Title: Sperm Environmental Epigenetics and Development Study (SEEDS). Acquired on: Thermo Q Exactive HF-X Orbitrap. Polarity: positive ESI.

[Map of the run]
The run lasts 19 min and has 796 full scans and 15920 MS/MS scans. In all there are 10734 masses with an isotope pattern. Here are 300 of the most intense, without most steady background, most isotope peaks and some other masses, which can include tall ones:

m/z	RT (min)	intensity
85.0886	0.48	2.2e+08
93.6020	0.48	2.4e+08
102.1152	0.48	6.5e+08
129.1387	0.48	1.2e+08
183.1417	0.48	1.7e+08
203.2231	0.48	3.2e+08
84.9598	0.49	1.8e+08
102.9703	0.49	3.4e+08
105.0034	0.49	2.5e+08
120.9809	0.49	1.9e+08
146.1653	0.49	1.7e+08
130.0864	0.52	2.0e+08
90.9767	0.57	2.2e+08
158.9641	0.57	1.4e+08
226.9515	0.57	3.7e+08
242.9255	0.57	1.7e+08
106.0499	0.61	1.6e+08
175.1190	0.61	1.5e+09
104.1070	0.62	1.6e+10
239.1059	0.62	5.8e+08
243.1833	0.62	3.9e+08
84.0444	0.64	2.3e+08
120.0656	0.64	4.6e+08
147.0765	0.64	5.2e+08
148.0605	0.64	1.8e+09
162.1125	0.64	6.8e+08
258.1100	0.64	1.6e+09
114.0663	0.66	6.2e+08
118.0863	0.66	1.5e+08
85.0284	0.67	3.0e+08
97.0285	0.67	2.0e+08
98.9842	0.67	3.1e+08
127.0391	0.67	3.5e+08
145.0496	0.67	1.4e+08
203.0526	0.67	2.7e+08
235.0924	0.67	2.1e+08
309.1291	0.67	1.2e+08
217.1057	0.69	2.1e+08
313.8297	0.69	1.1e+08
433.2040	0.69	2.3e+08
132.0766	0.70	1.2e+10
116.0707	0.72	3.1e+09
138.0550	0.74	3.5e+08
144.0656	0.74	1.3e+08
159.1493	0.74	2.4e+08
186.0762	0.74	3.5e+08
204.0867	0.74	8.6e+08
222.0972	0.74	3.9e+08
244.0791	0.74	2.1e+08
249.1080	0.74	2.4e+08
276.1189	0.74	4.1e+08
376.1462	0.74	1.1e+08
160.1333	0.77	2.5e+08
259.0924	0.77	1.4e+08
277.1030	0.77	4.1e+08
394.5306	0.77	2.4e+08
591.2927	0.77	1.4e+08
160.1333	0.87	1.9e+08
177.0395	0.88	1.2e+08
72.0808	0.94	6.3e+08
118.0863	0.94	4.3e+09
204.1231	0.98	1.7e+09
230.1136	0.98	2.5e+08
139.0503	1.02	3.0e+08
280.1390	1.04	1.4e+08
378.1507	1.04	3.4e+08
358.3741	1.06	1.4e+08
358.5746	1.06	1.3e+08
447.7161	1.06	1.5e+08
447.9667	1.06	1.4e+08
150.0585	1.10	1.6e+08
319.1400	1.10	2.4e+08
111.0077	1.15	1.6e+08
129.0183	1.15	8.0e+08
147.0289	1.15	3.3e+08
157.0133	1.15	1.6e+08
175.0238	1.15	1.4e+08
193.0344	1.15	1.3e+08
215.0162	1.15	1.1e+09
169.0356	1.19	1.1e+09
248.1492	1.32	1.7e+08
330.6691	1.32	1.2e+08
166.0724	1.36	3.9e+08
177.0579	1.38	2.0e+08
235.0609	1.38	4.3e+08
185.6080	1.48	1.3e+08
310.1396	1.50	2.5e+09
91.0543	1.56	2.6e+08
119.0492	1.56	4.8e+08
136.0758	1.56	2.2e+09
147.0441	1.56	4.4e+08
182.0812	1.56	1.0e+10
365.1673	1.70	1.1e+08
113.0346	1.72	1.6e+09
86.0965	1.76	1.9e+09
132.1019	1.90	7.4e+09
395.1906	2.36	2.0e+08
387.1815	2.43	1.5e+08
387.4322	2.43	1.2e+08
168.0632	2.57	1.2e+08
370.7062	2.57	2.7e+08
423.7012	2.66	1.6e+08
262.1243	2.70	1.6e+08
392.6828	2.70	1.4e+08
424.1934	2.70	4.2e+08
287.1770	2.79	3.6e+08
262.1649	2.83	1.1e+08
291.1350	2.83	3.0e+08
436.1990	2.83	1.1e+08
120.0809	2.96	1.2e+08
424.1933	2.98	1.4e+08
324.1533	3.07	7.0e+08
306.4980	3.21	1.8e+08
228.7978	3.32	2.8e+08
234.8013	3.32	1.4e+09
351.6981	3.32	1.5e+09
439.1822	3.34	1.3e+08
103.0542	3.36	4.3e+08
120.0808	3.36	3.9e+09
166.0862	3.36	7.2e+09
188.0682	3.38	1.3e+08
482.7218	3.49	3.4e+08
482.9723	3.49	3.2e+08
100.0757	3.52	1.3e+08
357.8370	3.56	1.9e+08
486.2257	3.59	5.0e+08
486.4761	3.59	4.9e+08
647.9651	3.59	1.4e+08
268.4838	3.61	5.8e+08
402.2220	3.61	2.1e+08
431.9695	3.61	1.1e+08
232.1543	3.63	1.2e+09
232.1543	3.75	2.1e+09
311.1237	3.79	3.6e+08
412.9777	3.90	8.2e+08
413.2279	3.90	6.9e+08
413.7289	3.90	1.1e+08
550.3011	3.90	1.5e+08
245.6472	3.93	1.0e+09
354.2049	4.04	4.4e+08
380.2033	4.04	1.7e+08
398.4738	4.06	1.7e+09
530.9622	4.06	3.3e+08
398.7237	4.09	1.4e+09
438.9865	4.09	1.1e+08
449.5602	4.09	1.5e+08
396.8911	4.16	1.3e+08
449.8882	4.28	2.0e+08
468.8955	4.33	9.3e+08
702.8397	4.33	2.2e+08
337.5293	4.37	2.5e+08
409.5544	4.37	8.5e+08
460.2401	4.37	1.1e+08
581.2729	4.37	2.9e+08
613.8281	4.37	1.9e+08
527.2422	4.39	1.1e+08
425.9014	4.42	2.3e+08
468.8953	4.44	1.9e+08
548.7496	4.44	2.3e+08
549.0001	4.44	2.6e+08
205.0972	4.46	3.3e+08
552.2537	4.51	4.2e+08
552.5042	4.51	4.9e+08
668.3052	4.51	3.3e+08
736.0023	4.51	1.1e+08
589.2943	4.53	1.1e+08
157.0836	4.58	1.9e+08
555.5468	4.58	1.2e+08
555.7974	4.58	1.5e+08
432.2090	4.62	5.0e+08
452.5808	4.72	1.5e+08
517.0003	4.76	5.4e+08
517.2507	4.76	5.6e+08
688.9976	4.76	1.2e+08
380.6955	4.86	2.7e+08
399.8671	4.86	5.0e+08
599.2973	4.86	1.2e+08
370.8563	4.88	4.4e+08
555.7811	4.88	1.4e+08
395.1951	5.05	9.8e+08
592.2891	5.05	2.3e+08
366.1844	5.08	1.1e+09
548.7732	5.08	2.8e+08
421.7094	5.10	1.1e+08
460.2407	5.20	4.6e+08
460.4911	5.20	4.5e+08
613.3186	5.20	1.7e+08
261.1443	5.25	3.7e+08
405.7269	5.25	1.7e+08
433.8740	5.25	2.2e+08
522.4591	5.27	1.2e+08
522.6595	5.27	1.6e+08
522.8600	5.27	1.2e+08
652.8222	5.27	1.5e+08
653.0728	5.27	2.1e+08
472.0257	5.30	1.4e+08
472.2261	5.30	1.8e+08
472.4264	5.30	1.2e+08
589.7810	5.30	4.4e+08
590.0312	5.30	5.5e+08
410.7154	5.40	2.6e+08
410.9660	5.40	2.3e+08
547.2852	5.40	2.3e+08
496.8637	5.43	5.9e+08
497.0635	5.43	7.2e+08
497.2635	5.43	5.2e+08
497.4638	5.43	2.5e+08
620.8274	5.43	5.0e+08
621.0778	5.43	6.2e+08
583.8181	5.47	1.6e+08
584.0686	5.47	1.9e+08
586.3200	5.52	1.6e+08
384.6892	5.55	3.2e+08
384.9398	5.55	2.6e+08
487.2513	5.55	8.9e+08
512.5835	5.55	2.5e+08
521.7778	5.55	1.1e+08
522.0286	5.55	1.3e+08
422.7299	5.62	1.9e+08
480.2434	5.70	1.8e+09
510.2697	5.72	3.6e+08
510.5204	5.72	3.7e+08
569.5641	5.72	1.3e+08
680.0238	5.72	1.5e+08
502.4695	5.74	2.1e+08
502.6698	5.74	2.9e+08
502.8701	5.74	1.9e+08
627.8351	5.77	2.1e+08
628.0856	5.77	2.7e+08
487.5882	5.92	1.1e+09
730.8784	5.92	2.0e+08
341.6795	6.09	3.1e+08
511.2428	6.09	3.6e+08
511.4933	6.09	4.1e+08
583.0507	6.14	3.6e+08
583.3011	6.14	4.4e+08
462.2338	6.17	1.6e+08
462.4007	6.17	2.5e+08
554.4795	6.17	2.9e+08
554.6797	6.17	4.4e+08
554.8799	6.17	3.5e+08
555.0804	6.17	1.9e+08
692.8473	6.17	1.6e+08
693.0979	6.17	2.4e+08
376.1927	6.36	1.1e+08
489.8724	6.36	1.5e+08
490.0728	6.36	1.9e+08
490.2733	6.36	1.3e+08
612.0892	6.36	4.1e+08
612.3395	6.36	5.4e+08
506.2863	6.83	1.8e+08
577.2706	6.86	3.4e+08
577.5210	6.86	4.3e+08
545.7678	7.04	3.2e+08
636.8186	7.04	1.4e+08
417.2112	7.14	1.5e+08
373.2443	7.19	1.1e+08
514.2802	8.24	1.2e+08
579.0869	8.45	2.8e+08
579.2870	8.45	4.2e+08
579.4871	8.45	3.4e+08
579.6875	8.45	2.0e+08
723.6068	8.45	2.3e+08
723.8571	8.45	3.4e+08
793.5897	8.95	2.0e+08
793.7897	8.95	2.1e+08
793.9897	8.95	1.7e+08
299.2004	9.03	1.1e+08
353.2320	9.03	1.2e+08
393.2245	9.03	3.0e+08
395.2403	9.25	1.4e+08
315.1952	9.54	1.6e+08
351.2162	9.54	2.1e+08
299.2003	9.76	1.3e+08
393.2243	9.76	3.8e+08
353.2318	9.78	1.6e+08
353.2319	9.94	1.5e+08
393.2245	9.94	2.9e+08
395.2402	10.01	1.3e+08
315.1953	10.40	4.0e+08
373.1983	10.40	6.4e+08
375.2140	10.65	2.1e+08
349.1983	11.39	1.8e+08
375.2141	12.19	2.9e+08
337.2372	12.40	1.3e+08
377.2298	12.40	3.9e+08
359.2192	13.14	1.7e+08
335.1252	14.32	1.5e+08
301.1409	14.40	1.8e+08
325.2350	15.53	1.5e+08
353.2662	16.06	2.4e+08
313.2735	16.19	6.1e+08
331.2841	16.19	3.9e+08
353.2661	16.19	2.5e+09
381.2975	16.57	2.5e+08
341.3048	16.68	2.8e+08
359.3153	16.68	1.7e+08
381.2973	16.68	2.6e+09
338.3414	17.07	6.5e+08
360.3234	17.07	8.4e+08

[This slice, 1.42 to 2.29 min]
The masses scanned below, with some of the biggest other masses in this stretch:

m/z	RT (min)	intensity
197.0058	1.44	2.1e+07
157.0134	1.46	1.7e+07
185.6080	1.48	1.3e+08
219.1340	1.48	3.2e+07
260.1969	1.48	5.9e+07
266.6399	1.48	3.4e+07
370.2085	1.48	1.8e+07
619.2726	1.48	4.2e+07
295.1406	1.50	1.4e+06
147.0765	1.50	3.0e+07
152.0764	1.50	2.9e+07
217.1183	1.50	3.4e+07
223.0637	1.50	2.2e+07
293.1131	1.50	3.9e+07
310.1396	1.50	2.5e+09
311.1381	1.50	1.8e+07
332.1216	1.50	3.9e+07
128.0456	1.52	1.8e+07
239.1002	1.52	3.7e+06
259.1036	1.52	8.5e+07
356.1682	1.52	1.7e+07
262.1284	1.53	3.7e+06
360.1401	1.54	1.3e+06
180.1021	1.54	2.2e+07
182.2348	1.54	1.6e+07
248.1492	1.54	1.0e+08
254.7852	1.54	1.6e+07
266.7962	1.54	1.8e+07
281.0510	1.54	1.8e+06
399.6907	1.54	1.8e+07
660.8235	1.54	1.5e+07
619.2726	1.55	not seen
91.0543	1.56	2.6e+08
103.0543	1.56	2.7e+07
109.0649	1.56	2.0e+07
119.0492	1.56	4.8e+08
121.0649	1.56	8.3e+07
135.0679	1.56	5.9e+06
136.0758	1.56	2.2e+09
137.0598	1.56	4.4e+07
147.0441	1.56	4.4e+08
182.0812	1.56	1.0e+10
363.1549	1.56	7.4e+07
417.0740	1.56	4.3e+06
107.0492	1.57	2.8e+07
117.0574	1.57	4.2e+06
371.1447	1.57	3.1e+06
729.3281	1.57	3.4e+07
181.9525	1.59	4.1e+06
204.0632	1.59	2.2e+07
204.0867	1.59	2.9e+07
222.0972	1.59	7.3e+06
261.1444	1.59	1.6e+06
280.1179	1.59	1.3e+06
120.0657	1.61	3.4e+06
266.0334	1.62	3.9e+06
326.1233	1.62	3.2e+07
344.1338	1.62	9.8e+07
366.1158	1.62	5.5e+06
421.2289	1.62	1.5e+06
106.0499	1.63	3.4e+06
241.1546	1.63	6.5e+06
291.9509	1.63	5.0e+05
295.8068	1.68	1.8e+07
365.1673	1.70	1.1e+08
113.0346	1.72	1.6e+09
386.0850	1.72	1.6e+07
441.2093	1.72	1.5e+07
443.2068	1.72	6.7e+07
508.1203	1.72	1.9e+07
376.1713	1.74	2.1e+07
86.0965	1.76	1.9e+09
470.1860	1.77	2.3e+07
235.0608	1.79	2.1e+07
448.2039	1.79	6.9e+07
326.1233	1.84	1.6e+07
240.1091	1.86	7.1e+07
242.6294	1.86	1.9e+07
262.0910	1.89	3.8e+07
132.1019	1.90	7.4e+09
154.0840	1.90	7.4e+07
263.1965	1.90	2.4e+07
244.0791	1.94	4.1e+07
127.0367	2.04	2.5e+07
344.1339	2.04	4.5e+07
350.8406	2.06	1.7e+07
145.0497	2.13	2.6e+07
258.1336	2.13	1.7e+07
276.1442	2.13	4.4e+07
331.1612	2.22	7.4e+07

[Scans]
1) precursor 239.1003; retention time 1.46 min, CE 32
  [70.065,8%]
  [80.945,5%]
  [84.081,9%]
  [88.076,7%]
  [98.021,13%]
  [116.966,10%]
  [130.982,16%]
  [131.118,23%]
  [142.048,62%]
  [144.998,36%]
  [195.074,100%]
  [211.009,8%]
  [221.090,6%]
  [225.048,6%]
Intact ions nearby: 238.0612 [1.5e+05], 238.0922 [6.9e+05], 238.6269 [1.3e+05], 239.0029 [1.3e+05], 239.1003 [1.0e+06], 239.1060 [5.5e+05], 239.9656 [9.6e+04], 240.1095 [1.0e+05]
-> By mass alone: 131.118 C6H15N2O+, 88.076 C4H10NO+, 84.081 C5H10N+, 70.065 C4H8N+. No confident formula. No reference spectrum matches. The spectrum may be mixed.

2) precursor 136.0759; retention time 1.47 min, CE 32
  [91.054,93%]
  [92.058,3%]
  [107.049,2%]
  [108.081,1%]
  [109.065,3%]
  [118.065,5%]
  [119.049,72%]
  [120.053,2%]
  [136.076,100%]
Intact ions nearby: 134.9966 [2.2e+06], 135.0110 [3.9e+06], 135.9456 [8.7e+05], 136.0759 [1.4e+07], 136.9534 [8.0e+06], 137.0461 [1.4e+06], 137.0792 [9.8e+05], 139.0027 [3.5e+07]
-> Composition C8H10NO+; not identified further. Possibly formed in the source. (p = 1.00).
Assigned peaks: 91.054: C7H7+; 118.065: C8H8N+; 119.049: C8H7O+; 136.076: C8H10NO+ precursor

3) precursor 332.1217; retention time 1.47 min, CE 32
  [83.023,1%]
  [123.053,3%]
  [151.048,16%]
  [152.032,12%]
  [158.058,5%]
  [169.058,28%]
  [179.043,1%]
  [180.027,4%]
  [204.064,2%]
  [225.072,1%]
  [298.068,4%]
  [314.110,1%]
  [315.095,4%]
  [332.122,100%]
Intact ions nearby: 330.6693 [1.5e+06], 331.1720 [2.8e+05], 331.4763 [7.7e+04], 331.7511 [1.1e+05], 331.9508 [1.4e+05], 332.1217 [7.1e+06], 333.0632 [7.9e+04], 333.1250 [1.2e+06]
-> [M+Na]+ of C14H19N3O5; probably tyrosylglutamine, NC(=O)CCC(NC(=O)C(N)Cc1ccc(O)cc1)C(=O)O or a near isomer. (p = 0.74). Class: Carboxylic acids and derivatives.
Assigned peaks: 123.053: C4H8N2NaO+; 151.048: C5H8N2NaO2+; 152.032: C5H7NNaO3+; 158.058: C8H9NNaO+; 169.058: C5H10N2NaO3+; 180.027: C6H7NNaO4+; 204.064: C9H11NNaO3+; 314.110: C14H17N3NaO4+; 315.095: C14H16N2NaO5+; 332.122: C14H19N3NaO5+ precursor

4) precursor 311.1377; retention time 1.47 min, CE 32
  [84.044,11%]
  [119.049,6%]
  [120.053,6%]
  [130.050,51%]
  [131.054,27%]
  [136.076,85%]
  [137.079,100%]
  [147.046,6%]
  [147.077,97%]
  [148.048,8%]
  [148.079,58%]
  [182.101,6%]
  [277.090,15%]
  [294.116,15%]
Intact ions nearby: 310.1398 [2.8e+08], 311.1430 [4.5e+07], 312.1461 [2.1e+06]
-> By mass alone: 147.077 C5H11N2O3+, 136.076 C8H10NO+, 130.050 C5H8NO3+, 84.044 C4H6NO+. No confident formula. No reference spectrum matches. The spectrum may be mixed.

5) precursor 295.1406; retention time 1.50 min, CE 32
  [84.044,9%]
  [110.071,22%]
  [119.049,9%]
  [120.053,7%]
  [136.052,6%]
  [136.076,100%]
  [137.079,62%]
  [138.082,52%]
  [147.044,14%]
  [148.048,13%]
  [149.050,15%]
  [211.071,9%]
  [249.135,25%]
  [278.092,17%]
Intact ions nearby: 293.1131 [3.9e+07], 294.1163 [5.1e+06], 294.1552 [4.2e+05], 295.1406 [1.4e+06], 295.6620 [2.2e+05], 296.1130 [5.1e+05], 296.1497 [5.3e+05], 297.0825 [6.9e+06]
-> Precursor loses CH2O2 to 249.135. By mass alone: 136.076 C8H10NO+, 110.071 C5H8N3+, 84.044 C4H6NO+. No confident formula. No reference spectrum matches.

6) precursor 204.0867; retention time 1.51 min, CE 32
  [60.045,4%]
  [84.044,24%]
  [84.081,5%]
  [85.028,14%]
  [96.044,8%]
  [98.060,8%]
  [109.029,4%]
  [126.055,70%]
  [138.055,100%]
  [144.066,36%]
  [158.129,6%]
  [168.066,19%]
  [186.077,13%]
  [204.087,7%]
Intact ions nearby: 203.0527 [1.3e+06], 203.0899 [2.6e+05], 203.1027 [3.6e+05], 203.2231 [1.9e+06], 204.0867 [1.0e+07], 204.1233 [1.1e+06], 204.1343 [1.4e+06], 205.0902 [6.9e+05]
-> Composition C8H14NO5+; not identified further. (p = 1.00). Class: Organooxygen compounds.
Assigned peaks: 84.044: C4H6NO+; 84.081: C5H10N+; 85.028: C4H5O2+; 96.044: C5H6NO+; 98.060: C5H8NO+; 109.029: C6H5O2+; 126.055: C6H8NO2+; 138.055: C7H8NO2+; 144.066: C6H10NO3+; 168.066: C8H10NO3+; 186.077: C8H12NO4+; 204.087: C8H14NO5+ precursor

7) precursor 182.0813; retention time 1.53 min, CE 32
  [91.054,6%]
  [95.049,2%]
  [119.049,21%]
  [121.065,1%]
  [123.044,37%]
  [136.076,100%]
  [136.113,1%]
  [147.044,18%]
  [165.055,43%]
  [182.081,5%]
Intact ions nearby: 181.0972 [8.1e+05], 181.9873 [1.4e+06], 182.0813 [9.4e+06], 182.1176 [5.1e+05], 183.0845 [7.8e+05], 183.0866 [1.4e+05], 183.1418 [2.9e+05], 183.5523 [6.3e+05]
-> C9H11NO3, seen as [M+H]+. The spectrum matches Tyrosine, NC(Cc1ccc(O)cc1)C(=O)O (MSI level 2).
Assigned peaks: 91.054: C7H7+; 95.049: C6H7O+; 119.049: C8H7O+; 121.065: C8H9O+; 123.044: C7H7O2+; 136.076: C8H10NO+; 147.044: C9H7O2+; 165.055: C9H9O3+; 182.081: C9H12NO3+ precursor

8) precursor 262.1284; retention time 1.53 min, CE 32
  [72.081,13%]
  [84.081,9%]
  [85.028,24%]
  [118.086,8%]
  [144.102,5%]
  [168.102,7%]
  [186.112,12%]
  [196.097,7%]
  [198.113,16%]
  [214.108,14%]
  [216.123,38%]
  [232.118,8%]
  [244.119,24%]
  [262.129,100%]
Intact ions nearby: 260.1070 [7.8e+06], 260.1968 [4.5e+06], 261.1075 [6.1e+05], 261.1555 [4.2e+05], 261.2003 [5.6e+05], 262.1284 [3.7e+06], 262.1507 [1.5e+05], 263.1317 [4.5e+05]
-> CAR 4:1;O2, C11H19NO6, [M+H]+; acylcarnitine by its class-specific fragments.
Assigned peaks: 72.081: C4H10N+; 84.081: C5H10N+; 85.028: C4H5O2+; 118.086: C5H12NO2+; 144.102: C7H14NO2+; 168.102: C9H14NO2+; 186.112: C9H16NO3+; 196.097: C10H14NO3+; 198.113: C10H16NO3+; 214.108: C10H16NO4+; 216.123: C10H18NO4+; 232.118: C10H18NO5+; 244.119: C11H18NO5+; 262.129: C11H20NO6+ precursor

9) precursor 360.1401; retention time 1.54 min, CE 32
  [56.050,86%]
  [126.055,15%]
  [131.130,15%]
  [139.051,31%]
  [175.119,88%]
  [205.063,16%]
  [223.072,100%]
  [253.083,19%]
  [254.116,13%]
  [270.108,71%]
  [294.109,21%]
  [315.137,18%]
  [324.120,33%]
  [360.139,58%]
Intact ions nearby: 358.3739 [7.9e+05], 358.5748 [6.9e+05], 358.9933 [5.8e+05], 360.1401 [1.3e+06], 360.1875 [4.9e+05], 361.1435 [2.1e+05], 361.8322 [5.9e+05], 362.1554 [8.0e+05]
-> [M+H]+ of C14H21N3O8; a weak lead is Cn1cc(C2OC(CO)C(O)C2O)c(=O)n(CCC(N)C(=O)O)c1=O or something close to it. (p = 0.52).
Possible structures for C14H21N3O8 [M+H]+ (probability): Cn1cc(C2OC(CO)C(O)C2O)c(=O)n(CCC(N)C(=O)O)c1=O 34%; CC1(c2c[nH]c(=O)n(CCC(N)C(=O)O)c2=O)OC(CO)C(O)C1O 8%; CC1(C2OC(CO)C(O)C2O)C=NC(=O)N(CCC(N)C(=O)O)C1=O 7%; something else 51%
Assigned peaks: 56.050: C3H6N+; 126.055: C6H8NO2+; 139.051: C6H7N2O2+; 223.072: C10H11N2O4+; 270.108: C11H16N3O5+; 294.109: C13H16N3O5+; 324.120: C14H18N3O6+; 360.139: C14H22N3O8+ precursor

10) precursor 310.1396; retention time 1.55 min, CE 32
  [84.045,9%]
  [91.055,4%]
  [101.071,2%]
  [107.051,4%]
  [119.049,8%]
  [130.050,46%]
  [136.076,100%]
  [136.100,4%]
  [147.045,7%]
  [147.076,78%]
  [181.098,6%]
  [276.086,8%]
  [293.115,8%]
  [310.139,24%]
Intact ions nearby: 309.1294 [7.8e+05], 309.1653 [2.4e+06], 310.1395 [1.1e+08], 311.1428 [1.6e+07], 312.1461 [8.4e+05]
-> Comes out with scan 3, and the two masses fit one molecule, C14H19N3O5, as [M+Na]+ there and [M+H]+ here. So this ion is probably C14H20N3O5+.
Assigned peaks: 84.045: C4H6NO+; 91.055: C7H7+; 119.049: C8H7O+; 130.050: C5H8NO3+; 136.076: C8H10NO+; 147.045: C9H7O2+; 147.076: C5H11N2O3+; 181.098: C9H13N2O2+; 310.139: C14H20N3O5+ precursor

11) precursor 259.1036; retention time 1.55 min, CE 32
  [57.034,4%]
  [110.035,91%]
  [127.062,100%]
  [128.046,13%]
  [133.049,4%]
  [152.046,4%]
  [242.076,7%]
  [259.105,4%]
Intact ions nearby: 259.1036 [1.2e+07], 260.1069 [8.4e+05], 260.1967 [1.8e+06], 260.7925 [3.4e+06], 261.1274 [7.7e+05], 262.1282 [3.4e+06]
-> Acadesine, C9H14N4O5, [M+H]+, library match (level 2). SMILES OC1C(O)C(CO)OC1n1cnc(C(=N)O)c1N. Class: Nucleosides, nucleotides, and analogues / Imidazole ribonucleosides and ribonucleotides.
Assigned peaks: 57.034: C3H5O+; 110.035: C4H4N3O+; 127.062: C4H7N4O+ (*n1cnc(C(=N)O)c1N); 128.046: C4H6N3O2+; 133.049: C5H9O4+ (*C1OC(CO)C(O)C1O); 152.046: C6H6N3O2+; 259.105: C9H15N4O5+ precursor

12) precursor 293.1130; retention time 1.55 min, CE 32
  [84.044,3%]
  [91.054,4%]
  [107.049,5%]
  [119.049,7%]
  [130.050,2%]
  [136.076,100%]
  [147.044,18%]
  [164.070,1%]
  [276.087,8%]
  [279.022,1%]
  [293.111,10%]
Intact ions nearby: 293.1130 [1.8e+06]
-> C14H17N2O5+; most likely C14H16N2O5 as [M+H]+. No structure assigned. (p = 0.75).
Possible structures (probability): NC(Cc1ccc(O)cc1)C(=O)N1C(=O)CCC1C(=O)O as [M+H]+ (in silico) 14%; tyrosylglutamic acid, NC(Cc1ccc(O)cc1)C(=O)NC(CCC(=O)O)C(=O)O as [M+H-H2O]+ 12%; something else 74%
Assigned peaks: 91.054: C7H7+; 107.049: C7H7O+; 119.049: C8H7O+; 136.076: C8H10NO+; 147.044: C9H7O2+; 276.087: C14H14NO5+; 293.111: C14H17N2O5+ precursor

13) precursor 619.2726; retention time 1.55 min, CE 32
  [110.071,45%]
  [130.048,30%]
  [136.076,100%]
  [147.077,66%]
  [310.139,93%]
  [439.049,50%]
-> Composition C28H39N6O10+; not identified further. (p = 1.00). Class: Carboxylic acids and derivatives.
Assigned peaks: 110.071: C5H8N3+; 136.076: C8H10NO+; 147.077: C5H11N2O3+; 310.139: C12H18N6O4+•

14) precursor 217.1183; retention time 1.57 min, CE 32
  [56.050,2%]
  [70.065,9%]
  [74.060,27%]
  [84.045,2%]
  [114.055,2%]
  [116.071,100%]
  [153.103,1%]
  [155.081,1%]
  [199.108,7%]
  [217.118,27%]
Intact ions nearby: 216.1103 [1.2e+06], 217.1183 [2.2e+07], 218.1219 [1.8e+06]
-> H-thr-pro-oh, C9H16N2O4, [M+H]+, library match (level 2). SMILES CC(O)C(N)C(=O)N1CCCC1C(=O)O.
Assigned peaks: 56.050: C3H6N+; 70.065: C4H8N+ pyrrolinium (proline/pyrrolidine immonium); 74.060: C3H8NO+; 84.045: C4H6NO+; 114.055: C5H8NO2+ (*N1CCCC1C(=O)O); 116.071: C5H10NO2+ (*N1CCCC1C(=O)O); 153.103: C8H13N2O+; 155.081: C7H11N2O2+; 199.108: C9H15N2O3+; 217.118: C9H17N2O4+ precursor

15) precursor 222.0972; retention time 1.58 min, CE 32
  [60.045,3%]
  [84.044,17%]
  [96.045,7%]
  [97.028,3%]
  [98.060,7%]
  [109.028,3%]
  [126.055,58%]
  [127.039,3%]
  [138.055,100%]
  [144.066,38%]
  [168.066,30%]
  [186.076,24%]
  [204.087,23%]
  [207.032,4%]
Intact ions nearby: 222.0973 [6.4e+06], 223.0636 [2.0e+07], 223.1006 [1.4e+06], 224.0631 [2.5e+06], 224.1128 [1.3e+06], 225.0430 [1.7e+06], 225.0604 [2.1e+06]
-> Level 2: N-acetylglucosamine | C8H15NO6 | [M+H]+ | CC(O)=NC1C(O)OC(CO)C(O)C1O Ambiguous: N-Acetyl-D-Mannosamine (CC(O)=NC(C=O)C(O)C(O)C(O)CO) fits too.
Assigned peaks: 60.045: C2H6NO+; 84.044: C4H6NO+; 96.045: C5H6NO+; 97.028: C5H5O2+; 98.060: C5H8NO+; 109.028: C6H5O2+; 126.055: C6H8NO2+; 127.039: C6H7O3+; 138.055: C7H8NO2+; 144.066: C6H10NO3+; 168.066: C8H10NO3+; 186.076: C8H12NO4+; 204.087: C8H14NO5+

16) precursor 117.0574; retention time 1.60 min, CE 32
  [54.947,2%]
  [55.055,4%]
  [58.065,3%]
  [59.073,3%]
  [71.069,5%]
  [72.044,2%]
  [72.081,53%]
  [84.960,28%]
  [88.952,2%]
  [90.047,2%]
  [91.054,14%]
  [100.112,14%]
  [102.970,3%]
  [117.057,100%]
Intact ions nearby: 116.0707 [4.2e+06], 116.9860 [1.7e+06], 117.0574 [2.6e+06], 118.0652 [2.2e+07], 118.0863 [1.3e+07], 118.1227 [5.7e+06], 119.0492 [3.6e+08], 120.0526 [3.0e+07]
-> No confident formula. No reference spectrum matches.

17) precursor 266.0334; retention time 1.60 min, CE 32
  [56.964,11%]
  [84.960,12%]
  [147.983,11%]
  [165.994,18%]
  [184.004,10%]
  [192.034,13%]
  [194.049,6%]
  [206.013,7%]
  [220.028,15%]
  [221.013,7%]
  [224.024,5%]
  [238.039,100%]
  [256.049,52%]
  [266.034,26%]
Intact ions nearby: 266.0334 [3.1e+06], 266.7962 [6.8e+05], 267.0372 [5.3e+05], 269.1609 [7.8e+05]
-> Likely calcium adduct ion: CaC10H12NO5+. (p = 0.89)

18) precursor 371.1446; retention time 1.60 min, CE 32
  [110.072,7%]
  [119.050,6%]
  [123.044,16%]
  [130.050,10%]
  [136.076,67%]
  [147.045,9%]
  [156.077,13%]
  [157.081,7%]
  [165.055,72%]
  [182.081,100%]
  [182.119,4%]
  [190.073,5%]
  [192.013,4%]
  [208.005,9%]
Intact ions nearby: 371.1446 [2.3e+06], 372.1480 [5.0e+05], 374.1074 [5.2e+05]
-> By mass alone: 156.077 C6H10N3O2+, 136.076 C8H10NO+, 130.050 C5H8NO3+, 123.044 C7H7O2+, 110.072 C5H8N3+. No confident formula. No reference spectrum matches.

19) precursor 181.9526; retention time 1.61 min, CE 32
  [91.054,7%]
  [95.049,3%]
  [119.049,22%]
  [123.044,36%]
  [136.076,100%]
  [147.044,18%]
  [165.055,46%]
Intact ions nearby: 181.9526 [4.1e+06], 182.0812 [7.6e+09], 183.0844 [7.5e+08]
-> No confident formula. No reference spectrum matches. The spectrum may be mixed.

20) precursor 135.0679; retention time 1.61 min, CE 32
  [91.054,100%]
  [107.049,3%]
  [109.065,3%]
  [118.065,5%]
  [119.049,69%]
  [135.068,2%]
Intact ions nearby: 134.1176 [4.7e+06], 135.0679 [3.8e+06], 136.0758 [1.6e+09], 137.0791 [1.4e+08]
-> By mass alone: 118.065 C8H8N+, 91.054 C7H7+. No confident formula. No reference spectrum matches.

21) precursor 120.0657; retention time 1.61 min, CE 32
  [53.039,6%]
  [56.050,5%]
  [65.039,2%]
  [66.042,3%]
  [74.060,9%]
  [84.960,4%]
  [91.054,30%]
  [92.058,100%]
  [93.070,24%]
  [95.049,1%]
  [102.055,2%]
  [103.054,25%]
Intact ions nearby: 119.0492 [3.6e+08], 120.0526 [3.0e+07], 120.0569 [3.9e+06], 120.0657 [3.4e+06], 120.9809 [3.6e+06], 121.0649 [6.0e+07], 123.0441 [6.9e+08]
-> Composition C4H10NO3+; not identified further. A better scan would help confirm this. Much of the strong signal is not assigned to this ion. The spectrum may be mixed.

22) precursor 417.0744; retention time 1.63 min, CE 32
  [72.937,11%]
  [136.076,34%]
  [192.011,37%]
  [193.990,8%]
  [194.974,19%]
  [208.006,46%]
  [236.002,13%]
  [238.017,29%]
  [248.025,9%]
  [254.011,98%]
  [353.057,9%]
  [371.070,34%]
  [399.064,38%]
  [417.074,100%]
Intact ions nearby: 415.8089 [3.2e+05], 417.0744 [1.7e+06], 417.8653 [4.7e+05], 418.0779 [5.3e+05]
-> Likely iron adduct ion: FeC18H21N2O6+. (p = 0.69)

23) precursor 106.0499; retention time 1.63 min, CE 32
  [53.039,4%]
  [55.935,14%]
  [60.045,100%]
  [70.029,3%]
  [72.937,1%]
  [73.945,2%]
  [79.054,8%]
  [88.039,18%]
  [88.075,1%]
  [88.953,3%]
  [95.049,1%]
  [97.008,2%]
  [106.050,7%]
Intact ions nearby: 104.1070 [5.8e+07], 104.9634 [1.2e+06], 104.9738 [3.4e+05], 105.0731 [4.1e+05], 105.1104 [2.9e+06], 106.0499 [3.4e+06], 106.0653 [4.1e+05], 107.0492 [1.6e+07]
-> Likely SERINE, NC(CO)C(=O)O (C3H7NO3, [M+H]+). (p = 0.86). Class: Carboxylic acids and derivatives.
Possible structures for C3H7NO3 [M+H]+ (probability): SERINE, NC(CO)C(=O)O 86%; something else 14%
Assigned peaks: 60.045: C2H6NO+; 88.039: C3H6NO2+; 106.050: C3H8NO3+ precursor

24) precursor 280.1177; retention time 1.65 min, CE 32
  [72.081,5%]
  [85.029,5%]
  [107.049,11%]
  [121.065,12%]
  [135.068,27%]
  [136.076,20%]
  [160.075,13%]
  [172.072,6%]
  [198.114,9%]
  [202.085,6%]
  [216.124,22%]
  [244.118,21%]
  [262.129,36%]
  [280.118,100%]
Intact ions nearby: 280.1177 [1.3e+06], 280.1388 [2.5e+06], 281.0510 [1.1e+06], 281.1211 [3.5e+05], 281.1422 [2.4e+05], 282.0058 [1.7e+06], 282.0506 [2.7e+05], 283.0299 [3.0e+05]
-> By mass alone: 172.072 C6H10N3O3+, 136.076 C8H10NO+, 121.065 C8H9O+, 107.049 C7H7O+, 85.029 C4H5O2+, 72.081 C4H10N+. No confident formula. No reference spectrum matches. The spectrum may be mixed.

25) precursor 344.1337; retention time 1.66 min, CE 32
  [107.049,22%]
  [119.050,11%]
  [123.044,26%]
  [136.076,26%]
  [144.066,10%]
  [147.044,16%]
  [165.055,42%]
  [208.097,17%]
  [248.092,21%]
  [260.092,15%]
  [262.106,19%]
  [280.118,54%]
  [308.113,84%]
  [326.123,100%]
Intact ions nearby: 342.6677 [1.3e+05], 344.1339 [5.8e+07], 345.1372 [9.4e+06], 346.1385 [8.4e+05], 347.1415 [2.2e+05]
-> C15H22NO8+; most likely C15H21NO8 as [M+H]+. No structure assigned. (p = 0.95). Class: Carboxylic acids and derivatives.
Possible structures for C15H21NO8 [M+H]+ (probability): N-(1-deoxy-fructopyranos-1-yl)-tyrosine betaine, O=C(O)C(Cc1ccc(O)cc1)NCC1(O)OCC(O)C(O)C1O 18%; N-Fructosyl tyrosine, O=C(O)C(Cc1ccc(O)cc1)NCC1(O)OC(CO)C(O)C1O 17%; O=C(O)C(Cc1ccc(O)cc1)NCC(=O)C(O)C(O)C(O)CO 3%; something else 62%
Assigned peaks: 107.049: C7H7O+; 119.050: C8H7O+; 123.044: C7H7O2+; 136.076: C8H10NO+; 144.066: C6H10NO3+; 147.044: C9H7O2+; 165.055: C9H9O3+; 208.097: C11H14NO3+; 248.092: C13H14NO4+; 260.092: C14H14NO4+; 280.118: C14H18NO5+; 308.113: C15H18NO6+; 326.123: C15H20NO7+

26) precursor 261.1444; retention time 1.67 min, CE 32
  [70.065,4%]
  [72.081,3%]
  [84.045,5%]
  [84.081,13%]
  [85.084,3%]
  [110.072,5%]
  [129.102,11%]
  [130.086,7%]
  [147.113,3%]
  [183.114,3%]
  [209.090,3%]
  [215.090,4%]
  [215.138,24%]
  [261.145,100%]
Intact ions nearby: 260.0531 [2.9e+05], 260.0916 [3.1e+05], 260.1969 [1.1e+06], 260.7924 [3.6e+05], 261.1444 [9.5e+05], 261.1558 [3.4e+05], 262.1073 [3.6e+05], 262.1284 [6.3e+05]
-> Best ion formula, uncertain: C11H21N2O5+. (p = 0.60) The spectrum may be mixed.
Assigned peaks: 70.065: C4H8N+; 72.081: C4H10N+; 84.045: C4H6NO+; 84.081: C5H10N+; 129.102: C6H13N2O+; 130.086: C6H12NO2+; 147.113: C6H15N2O2+; 183.114: C9H15N2O2+; 261.145: C11H21N2O5+ precursor

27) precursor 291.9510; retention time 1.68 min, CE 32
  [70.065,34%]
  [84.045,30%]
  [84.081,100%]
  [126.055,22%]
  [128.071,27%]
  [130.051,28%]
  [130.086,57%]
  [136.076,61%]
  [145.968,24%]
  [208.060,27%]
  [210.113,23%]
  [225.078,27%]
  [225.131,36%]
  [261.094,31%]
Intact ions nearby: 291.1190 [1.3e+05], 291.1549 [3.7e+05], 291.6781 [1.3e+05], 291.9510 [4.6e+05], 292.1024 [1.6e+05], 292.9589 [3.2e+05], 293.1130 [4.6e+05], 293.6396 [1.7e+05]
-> Likely inorganic or metal-containing ion. A better scan would help confirm this. (p = 0.78)

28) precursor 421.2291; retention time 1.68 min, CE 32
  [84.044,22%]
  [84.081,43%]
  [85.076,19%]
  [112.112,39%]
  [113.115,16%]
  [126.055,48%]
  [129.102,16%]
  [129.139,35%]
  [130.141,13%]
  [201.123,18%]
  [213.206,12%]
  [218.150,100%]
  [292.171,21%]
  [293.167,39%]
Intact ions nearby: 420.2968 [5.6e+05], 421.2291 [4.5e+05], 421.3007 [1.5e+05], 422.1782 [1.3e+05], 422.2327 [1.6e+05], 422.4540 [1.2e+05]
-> Best ion formula, uncertain: C26H30FN2O2+. (p = 0.51).
Possible structures for C26H29FN2O2 [M+H]+ (probability): Fc1ccc(Oc2ccccc2NCc2ccc(OCCCN3CCCC3)cc2)cc1 34%; Fc1ccc(Oc2ccc(NCc3ccc(OCCCN4CCCC4)cc3)cc2)cc1 6%; something else 60%
Assigned peaks: 84.044: C4H6NO+; 84.081: C5H10N+; 85.076: C4H9N2+; 112.112: C7H14N+; 126.055: C6H8NO2+; 129.102: C6H13N2O+; 129.139: C7H17N2+; 293.167: C16H22FN2O2+

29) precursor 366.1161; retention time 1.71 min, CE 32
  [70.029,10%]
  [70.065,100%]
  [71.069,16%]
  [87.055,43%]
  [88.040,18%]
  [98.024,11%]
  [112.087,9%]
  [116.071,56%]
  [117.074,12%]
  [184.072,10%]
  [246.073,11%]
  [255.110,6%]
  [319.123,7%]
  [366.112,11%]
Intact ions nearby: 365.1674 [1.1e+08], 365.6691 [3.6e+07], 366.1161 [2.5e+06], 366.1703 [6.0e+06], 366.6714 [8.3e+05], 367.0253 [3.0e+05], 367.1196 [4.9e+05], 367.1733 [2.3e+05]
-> Comes out with scan 25, and the two masses fit one molecule, C15H21NO8, as [M+H]+ there and [M+Na]+ here. [M+Na]+ of C15H21NO8; probably N-Fructosyl tyrosine, O=C(O)C(Cc1ccc(O)cc1)NCC1(O)OC(CO)C(O)C1O or a near isomer. (p = 0.78) Class: Carboxylic acids and derivatives. Another ion of the same compound would help confirm this. The spectrum may be mixed.
Assigned peaks: 70.029: C3H4NO+; 70.065: C4H8N+; 88.040: C3H6NO2+; 98.024: C4H4NO2+; 116.071: C5H10NO2+; 246.073: C10H14O7+•

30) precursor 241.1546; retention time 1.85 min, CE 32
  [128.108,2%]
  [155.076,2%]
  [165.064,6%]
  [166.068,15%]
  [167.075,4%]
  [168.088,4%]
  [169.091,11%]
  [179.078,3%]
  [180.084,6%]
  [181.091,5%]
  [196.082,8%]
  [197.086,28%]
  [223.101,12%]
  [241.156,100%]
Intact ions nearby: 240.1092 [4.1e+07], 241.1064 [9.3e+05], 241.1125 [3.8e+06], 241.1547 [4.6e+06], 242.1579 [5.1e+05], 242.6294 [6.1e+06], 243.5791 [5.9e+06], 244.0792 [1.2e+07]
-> Composition C12H21N2O3+; not identified further. A better scan would help confirm this. The spectrum may be mixed.

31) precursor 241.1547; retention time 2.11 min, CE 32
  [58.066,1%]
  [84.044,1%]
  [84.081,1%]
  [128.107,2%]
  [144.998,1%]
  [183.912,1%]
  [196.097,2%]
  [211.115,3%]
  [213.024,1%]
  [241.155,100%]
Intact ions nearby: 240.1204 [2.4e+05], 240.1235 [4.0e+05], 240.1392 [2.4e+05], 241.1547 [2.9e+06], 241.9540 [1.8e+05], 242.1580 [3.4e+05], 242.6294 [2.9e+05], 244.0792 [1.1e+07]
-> Best ion formula, uncertain: C12H21N2O3+. (p = 0.68).
Assigned peaks: 58.066: C3H8N+; 84.044: C4H6NO+; 84.081: C5H10N+; 128.107: C7H14NO+; 196.097: C10H14NO3+; 241.155: C12H21N2O3+ precursor

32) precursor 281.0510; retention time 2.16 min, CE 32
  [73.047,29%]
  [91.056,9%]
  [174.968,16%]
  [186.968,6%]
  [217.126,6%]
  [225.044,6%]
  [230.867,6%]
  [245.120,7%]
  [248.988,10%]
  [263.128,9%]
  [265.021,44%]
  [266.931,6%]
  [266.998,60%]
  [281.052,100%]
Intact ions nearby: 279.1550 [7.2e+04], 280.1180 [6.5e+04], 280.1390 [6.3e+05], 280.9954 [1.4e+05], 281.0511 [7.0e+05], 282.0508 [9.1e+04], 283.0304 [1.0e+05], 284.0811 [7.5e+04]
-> Likely siloxane background ion. (p = 0.95)

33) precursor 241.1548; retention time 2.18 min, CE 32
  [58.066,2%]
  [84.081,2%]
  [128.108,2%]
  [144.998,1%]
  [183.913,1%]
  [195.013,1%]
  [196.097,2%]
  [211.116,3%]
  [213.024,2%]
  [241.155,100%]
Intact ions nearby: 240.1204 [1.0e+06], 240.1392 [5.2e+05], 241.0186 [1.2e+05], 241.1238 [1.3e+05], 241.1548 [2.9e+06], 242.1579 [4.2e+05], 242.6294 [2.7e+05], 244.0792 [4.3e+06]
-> Best ion formula, uncertain: C12H21N2O3+.

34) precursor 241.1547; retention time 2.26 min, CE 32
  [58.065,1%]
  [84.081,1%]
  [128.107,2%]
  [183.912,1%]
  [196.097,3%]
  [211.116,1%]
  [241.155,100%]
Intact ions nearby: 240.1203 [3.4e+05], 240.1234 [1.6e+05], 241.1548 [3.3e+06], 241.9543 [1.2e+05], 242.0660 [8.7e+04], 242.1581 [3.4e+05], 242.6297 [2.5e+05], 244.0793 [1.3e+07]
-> Best ion formula, uncertain: C12H21N2O3+. (p = 0.86).
Assigned peaks: 58.065: C3H8N+; 84.081: C5H10N+; 128.107: C7H14NO+; 196.097: C10H14NO3+; 241.155: C12H21N2O3+ precursor

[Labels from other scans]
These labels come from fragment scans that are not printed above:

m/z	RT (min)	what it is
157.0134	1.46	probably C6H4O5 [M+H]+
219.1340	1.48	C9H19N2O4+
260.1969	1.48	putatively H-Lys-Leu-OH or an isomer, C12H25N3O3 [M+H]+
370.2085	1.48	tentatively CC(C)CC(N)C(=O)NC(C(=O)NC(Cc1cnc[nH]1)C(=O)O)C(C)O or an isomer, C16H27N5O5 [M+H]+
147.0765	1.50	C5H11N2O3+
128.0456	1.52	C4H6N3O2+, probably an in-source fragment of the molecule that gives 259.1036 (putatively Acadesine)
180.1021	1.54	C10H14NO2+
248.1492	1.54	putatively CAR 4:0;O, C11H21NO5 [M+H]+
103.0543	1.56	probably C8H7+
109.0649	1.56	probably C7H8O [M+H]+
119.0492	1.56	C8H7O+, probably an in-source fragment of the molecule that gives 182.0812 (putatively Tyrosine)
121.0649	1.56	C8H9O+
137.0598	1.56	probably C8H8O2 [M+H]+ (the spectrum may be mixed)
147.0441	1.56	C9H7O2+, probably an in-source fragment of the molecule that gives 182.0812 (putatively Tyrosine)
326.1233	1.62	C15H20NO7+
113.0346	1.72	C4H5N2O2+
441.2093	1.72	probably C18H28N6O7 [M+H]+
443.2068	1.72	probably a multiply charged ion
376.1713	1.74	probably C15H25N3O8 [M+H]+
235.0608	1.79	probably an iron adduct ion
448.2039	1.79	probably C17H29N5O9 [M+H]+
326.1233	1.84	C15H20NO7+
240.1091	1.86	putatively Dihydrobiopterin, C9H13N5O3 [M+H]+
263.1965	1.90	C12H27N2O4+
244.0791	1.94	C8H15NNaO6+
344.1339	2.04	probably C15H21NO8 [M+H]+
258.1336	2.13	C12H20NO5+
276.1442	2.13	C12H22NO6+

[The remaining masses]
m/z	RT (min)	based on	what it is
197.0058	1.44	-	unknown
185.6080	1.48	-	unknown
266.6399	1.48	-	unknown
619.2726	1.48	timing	probably [2M+H]+ of the molecule that gives 332.1216 (likely tyrosylglutamine or an isomer)
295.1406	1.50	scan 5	unknown
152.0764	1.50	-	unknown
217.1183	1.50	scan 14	putatively H-thr-pro-oh, C9H16N2O4 [M+H]+
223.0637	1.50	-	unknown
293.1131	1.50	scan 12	probably C14H16N2O5 [M+H]+
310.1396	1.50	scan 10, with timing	probably [M+H]+ of the molecule that gives 332.1216 (likely tyrosylglutamine or an isomer)
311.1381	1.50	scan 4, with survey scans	probably an isotope peak of 310.1396
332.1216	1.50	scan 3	likely tyrosylglutamine or an isomer, C14H19N3O5 [M+Na]+
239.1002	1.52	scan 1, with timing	probably [M+Na]+ of the molecule that gives 217.1183 (putatively H-thr-pro-oh)
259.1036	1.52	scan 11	putatively Acadesine, C9H14N4O5 [M+H]+
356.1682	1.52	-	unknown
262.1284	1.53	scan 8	CAR 4:1;O2, C11H19NO6 [M+H]+
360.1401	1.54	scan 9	tentatively Cn1cc(C2OC(CO)C(O)C2O)c(=O)n(CCC(N)C(=O)O)c1=O or an isomer, C14H21N3O8 [M+H]+
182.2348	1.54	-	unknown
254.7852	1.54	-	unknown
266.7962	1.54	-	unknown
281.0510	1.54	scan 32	probably a siloxane background ion
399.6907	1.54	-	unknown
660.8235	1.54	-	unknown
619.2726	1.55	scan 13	C28H39N6O10+ (not in the survey scan, so doubtful)
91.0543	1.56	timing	probably [M+H-H2O]+ of the molecule that gives 109.0649 (C7H8O)
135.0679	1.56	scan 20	unknown
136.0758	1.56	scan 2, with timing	C8H10NO+, probably an in-source fragment of the molecule that gives 182.0812 (putatively Tyrosine)
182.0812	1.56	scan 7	putatively Tyrosine, C9H11NO3 [M+H]+
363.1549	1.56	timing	probably [2M+H]+ of the molecule that gives 182.0812 (putatively Tyrosine)
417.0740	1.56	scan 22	probably an iron adduct ion
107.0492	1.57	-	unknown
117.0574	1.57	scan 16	unknown
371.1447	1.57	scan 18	unknown
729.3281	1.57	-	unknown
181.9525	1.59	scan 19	unknown
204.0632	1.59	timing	probably [M+Na]+ of the molecule that gives 182.0812 (putatively Tyrosine)
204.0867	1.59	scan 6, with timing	probably [M+H-H2O]+ of the molecule that gives 222.0972 (putatively N-acetylglucosamine or an isomer)
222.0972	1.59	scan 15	putatively N-acetylglucosamine or an isomer, C8H15NO6 [M+H]+
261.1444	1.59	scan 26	tentatively C11H21N2O5+ (the spectrum may be mixed)
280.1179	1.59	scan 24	unknown
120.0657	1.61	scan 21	probably C4H10NO3+ (the spectrum may be mixed)
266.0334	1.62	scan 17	probably a calcium adduct ion
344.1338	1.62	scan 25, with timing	probably [M+H]+ of the molecule that gives 366.1158 (likely N-Fructosyl tyrosine or an isomer)
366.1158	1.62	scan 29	likely N-Fructosyl tyrosine or an isomer, C15H21NO8 [M+Na]+ (the spectrum may be mixed)
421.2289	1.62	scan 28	tentatively C26H30FN2O2+
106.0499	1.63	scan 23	likely SERINE, C3H7NO3 [M+H]+
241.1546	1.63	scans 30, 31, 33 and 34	probably C12H21N2O3+ (the spectrum may be mixed)
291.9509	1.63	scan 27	probably an inorganic or metal-containing ion
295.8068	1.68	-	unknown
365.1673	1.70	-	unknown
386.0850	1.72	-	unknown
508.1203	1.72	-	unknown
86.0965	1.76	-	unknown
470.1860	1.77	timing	probably [M+Na]+ of the molecule that gives 448.2039 (C17H29N5O9)
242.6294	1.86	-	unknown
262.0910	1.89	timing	probably [M+Na]+ of the molecule that gives 240.1091 (putatively Dihydrobiopterin)
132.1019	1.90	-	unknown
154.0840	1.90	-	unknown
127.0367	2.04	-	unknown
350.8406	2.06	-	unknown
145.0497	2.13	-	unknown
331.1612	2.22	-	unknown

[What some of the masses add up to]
- At 1.50 min, 3 masses probably come from one molecule, likely tyrosylglutamine or an isomer (C14H19N3O5): 332.1216 [M+Na]+, 310.1396 [M+H]+ and 619.2726 [2M+H]+.
- At 1.50 min, 2 masses probably come from one molecule, putatively H-thr-pro-oh (C9H16N2O4): 217.1183 [M+H]+ and 239.1002 [M+Na]+.
- At 1.52 min, 2 masses probably come from one molecule, putatively Acadesine (C9H14N4O5): 259.1036 [M+H]+ and 128.0456 fragment.
- At 1.56 min, 6 masses probably come from one molecule, putatively Tyrosine (C9H11NO3): 182.0812 [M+H]+, 204.0632 [M+Na]+, 363.1549 [2M+H]+, 119.0492 fragment, 136.0758 fragment and 147.0441 fragment.
- At 1.56 min, 2 masses probably come from one molecule, C7H8O: 109.0649 [M+H]+ and 91.0543 [M+H-H2O]+.
- At 1.59 min, 2 masses probably come from one molecule, putatively N-acetylglucosamine or an isomer (C8H15NO6): 222.0972 [M+H]+ and 204.0867 [M+H-H2O]+.
- At 1.62 min, 2 masses probably come from one molecule, likely N-Fructosyl tyrosine or an isomer (C15H21NO8): 366.1158 [M+Na]+ and 344.1338 [M+H]+.
- At 1.79 min, 2 masses probably come from one molecule, C17H29N5O9: 448.2039 [M+H]+ and 470.1860 [M+Na]+.
- At 1.86 min, 2 masses probably come from one molecule, putatively Dihydrobiopterin (C9H13N5O3): 240.1091 [M+H]+ and 262.0910 [M+Na]+.